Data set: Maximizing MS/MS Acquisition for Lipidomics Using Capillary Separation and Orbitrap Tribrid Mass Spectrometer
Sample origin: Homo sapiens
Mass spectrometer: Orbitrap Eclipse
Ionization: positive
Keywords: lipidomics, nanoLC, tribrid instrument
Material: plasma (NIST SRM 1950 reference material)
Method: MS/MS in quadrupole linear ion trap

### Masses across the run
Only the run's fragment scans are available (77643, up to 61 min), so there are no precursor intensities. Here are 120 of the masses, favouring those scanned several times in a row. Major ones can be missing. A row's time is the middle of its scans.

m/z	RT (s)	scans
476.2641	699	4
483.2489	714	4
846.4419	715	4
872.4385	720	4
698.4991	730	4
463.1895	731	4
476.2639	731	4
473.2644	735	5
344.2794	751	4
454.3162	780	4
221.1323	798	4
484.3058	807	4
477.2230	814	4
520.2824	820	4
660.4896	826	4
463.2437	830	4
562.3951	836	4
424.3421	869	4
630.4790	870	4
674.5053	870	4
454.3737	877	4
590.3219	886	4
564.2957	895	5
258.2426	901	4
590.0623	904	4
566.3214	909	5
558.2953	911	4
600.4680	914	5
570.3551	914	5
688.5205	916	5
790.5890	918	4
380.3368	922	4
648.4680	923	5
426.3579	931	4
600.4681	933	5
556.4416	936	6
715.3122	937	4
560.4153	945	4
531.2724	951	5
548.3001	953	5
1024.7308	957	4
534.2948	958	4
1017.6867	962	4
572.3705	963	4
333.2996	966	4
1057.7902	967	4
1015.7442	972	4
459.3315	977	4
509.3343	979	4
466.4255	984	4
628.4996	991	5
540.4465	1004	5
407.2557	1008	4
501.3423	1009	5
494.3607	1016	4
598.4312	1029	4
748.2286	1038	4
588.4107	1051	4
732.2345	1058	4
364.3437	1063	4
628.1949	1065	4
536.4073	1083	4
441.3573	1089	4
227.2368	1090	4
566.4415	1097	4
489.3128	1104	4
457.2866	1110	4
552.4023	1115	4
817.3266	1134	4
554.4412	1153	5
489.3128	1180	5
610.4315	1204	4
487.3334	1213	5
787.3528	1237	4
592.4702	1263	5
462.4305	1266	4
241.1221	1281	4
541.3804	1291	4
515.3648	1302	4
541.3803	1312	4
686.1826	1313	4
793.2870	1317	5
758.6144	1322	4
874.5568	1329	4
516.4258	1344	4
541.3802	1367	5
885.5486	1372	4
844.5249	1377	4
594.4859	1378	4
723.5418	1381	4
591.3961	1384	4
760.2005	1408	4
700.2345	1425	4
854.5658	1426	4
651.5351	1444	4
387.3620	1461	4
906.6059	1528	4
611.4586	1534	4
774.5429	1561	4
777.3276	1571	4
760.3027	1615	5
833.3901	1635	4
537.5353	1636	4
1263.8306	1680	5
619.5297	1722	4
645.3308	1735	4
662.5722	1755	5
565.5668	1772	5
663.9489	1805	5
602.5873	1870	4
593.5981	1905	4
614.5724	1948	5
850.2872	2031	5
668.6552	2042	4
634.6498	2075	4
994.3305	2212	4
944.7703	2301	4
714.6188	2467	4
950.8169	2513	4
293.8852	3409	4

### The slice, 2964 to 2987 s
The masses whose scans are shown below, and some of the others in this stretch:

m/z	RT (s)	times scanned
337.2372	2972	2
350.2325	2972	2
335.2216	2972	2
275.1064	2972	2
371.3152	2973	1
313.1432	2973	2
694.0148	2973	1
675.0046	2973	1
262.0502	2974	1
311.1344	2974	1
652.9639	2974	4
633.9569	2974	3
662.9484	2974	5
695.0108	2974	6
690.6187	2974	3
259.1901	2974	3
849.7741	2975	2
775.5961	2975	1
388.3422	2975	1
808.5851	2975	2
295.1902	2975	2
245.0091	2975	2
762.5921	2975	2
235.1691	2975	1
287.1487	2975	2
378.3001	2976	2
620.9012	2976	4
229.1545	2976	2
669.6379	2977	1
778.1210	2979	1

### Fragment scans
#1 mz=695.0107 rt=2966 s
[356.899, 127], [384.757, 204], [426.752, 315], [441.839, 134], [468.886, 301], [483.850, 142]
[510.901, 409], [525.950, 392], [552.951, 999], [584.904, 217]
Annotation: Likely inorganic or metal-containing ion.

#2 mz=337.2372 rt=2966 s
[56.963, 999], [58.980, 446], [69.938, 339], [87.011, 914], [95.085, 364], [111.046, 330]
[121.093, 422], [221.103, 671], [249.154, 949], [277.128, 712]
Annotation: Composition C20H33O4+; not identified further. Some main peaks are unassigned, so the spectrum may be mixed.

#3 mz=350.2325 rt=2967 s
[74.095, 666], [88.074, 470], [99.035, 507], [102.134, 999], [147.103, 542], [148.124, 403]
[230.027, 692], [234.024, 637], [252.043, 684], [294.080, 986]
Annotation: Ion formula probably C20H32NO4+. Some main peaks are unassigned, so the spectrum may be mixed.

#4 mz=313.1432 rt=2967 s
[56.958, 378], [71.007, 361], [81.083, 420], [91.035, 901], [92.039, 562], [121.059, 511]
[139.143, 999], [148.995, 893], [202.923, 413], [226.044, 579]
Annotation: Unassigned.

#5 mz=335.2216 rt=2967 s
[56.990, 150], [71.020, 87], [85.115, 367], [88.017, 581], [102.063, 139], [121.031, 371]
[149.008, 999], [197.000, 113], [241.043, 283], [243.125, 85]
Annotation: Ion formula probably C20H31O4+.

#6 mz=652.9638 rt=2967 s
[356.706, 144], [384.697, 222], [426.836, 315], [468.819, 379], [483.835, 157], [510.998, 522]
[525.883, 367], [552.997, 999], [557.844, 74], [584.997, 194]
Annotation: Likely inorganic or metal-containing ion.

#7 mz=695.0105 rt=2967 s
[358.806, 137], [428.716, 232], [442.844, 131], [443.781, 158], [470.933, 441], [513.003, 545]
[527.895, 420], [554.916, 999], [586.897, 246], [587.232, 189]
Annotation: Likely inorganic or metal-containing ion.

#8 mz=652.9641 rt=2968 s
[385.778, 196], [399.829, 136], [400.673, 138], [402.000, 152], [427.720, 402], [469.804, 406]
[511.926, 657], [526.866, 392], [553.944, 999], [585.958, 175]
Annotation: Likely inorganic or metal-containing ion.

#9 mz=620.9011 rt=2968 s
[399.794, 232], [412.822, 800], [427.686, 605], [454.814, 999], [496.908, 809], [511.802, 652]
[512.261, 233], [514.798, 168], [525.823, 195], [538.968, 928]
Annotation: Likely inorganic or metal-containing ion.

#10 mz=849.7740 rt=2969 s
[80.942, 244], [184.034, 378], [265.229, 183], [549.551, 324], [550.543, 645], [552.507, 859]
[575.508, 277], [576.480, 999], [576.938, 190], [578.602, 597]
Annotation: Ion formula probably C53H102NO6+. The selected precursor is its M+1 isotope peak.

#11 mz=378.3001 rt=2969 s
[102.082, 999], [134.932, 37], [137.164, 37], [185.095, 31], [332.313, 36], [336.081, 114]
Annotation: Ion formula probably C23H40NO3+. Some main peaks are unassigned, so the spectrum may be mixed.

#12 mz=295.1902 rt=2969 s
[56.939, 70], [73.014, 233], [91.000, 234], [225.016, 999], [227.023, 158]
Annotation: Ion formula probably C17H27O4+. Another ion of the same compound would help confirm this. Some main peaks are unassigned, so the spectrum may be mixed.

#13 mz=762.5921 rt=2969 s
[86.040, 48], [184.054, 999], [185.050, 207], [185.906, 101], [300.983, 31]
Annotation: Ion formula probably C42H83NO8P+. The selected precursor is its M+2 isotope peak.

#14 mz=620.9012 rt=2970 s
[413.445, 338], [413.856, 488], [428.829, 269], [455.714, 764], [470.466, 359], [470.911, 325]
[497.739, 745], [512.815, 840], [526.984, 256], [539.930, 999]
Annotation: Likely inorganic or metal-containing ion.

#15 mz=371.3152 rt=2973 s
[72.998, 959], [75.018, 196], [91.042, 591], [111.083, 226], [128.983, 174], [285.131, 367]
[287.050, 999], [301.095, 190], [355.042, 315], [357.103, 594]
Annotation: Ion formula probably C22H43O4+. Another ion of the same compound would help confirm this. Some main peaks are unassigned, so the spectrum may be mixed.

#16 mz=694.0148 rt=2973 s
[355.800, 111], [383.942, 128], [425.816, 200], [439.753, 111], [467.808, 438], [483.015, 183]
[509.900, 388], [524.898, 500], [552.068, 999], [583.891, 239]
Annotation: Likely inorganic or metal-containing ion.

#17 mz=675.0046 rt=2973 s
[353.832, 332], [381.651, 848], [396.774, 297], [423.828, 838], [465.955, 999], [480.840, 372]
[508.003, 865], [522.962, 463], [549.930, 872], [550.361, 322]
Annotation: Likely inorganic or metal-containing ion.

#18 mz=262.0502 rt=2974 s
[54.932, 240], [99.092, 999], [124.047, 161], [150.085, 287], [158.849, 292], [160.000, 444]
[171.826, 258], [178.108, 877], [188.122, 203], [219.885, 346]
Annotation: Unassigned.

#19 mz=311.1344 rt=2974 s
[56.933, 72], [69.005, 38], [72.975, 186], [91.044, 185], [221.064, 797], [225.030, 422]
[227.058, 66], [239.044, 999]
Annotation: Likely siloxane background ion. A better scan would help confirm this.

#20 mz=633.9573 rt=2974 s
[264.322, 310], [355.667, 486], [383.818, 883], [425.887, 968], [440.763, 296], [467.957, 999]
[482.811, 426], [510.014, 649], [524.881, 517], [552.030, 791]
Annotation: Likely inorganic or metal-containing ion.

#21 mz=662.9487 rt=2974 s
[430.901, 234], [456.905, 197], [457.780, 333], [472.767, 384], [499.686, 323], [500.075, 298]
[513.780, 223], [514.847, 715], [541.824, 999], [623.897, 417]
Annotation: Likely inorganic or metal-containing ion.

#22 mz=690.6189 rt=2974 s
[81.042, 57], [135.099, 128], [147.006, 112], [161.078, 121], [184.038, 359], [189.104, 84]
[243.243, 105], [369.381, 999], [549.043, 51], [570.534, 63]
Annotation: Ion formula probably C47H80NO2+. A better scan would help confirm this. Some main peaks are unassigned, so the spectrum may be mixed.

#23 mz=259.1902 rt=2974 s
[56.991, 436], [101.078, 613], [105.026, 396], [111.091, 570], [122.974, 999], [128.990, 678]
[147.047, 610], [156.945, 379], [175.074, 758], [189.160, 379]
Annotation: Unknown.

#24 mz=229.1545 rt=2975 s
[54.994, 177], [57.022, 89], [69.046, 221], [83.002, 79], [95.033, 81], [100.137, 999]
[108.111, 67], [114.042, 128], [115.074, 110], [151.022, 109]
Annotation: Ion formula probably C11H21N2O3+. A better scan would help confirm this. Some main peaks are unassigned, so the spectrum may be mixed.

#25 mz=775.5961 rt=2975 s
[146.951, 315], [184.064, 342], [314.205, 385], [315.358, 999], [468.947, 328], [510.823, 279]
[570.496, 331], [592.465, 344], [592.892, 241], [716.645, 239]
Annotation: Ion formula probably C42H84N2O8P+. Some main peaks are unassigned, so the spectrum may be mixed.

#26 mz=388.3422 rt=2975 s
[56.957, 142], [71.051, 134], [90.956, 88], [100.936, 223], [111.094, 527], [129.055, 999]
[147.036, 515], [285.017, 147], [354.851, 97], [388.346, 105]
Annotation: Ion formula probably C22H46NO4+. Some main peaks are unassigned, so the spectrum may be mixed.

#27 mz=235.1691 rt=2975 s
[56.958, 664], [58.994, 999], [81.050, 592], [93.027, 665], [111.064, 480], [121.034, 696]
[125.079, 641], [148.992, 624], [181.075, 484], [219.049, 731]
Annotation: Ion formula probably C15H23O2+. Some main peaks are unassigned, so the spectrum may be mixed.

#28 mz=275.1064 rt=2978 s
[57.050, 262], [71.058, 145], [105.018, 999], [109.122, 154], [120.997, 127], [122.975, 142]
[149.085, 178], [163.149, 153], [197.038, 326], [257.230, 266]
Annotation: No confident match or formula.

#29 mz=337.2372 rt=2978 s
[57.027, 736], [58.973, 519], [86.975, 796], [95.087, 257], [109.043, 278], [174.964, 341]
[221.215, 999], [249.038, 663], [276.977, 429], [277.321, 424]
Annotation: Ion formula probably C20H33O4+. Some main peaks are unassigned, so the spectrum may be mixed.

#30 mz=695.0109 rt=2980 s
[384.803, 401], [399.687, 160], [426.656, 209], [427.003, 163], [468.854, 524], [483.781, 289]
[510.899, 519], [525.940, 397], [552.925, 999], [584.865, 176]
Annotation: Likely inorganic or metal-containing ion.

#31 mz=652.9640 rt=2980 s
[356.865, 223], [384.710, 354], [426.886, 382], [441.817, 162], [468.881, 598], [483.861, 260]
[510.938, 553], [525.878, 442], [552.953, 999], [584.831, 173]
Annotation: Likely inorganic or metal-containing ion.

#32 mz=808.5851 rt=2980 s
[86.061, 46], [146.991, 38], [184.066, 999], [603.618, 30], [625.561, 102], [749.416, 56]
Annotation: Ion formula probably C46H83NO8P+.

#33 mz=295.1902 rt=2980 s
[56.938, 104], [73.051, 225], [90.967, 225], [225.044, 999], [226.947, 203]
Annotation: Likely siloxane background ion. A better scan would help confirm this.

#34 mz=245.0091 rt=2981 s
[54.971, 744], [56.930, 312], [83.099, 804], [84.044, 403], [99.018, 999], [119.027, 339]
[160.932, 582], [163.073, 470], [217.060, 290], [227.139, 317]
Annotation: Unknown.

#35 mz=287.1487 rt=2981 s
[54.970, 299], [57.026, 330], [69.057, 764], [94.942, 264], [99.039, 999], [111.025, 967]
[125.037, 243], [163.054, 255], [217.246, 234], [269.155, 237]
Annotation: Unknown.

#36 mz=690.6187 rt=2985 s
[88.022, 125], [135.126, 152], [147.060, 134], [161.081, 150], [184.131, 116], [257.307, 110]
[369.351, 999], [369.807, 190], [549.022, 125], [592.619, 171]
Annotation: cholesteryl ester; CE 20:4; C47H76O2; [M+NH4]+. The chain is known only by its carbons and double bonds.
Assigned peaks:
  369.351 C27H45+

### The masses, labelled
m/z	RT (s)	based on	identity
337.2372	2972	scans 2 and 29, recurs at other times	probably C20H33O4+ (the spectrum may be mixed) (perhaps background, or a peak's tail)
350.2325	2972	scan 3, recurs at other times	tentatively C20H32NO4+ (the spectrum may be mixed) (perhaps background, or a peak's tail)
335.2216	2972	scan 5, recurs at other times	tentatively C20H31O4+ (perhaps background, or a peak's tail)
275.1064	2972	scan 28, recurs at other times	unassigned (perhaps background, or a peak's tail)
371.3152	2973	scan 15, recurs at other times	tentatively C22H43O4+ (the spectrum may be mixed) (perhaps background, or a peak's tail)
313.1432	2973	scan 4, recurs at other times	unassigned (perhaps background, or a peak's tail)
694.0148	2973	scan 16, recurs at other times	probably an inorganic or metal-containing ion (perhaps background, or a peak's tail)
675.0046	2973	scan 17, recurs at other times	probably an inorganic or metal-containing ion (perhaps background, or a peak's tail)
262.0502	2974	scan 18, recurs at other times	unassigned (perhaps background, or a peak's tail)
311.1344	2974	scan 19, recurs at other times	probably a siloxane background ion (perhaps background, or a peak's tail)
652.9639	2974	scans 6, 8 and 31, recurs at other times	probably an inorganic or metal-containing ion (perhaps background, or a peak's tail)
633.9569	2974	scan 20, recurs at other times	probably an inorganic or metal-containing ion (perhaps background, or a peak's tail)
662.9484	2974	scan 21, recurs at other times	probably an inorganic or metal-containing ion (perhaps background, or a peak's tail)
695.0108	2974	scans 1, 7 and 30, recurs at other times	probably an inorganic or metal-containing ion (perhaps background, or a peak's tail)
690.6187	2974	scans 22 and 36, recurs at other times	CE 20:4, C47H76O2 [M+NH4]+ (perhaps background, or a peak's tail)
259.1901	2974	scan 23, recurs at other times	unassigned (perhaps background, or a peak's tail)
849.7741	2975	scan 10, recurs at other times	perhaps an isotope peak of C53H102NO6+ (perhaps background, or a peak's tail)
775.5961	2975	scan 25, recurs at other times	tentatively C42H84N2O8P+ (the spectrum may be mixed) (perhaps background, or a peak's tail)
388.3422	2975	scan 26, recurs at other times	tentatively C22H46NO4+ (the spectrum may be mixed) (perhaps background, or a peak's tail)
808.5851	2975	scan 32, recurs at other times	tentatively C46H83NO8P+ (perhaps background, or a peak's tail)
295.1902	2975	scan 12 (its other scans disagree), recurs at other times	tentatively C17H27O4+ (the spectrum may be mixed) (perhaps background, or a peak's tail)
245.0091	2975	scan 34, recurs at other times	unassigned (perhaps background, or a peak's tail)
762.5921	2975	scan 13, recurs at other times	perhaps an isotope peak of C42H83NO8P+ (perhaps background, or a peak's tail)
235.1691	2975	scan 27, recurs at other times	tentatively C15H23O2+ (the spectrum may be mixed) (perhaps background, or a peak's tail)
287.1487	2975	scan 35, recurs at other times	unassigned (perhaps background, or a peak's tail)
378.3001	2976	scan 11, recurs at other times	tentatively C23H40NO3+ (the spectrum may be mixed) (perhaps background, or a peak's tail)
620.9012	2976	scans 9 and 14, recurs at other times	probably an inorganic or metal-containing ion (perhaps background, or a peak's tail)
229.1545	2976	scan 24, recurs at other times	tentatively C11H21N2O3+ (the spectrum may be mixed) (perhaps background, or a peak's tail)
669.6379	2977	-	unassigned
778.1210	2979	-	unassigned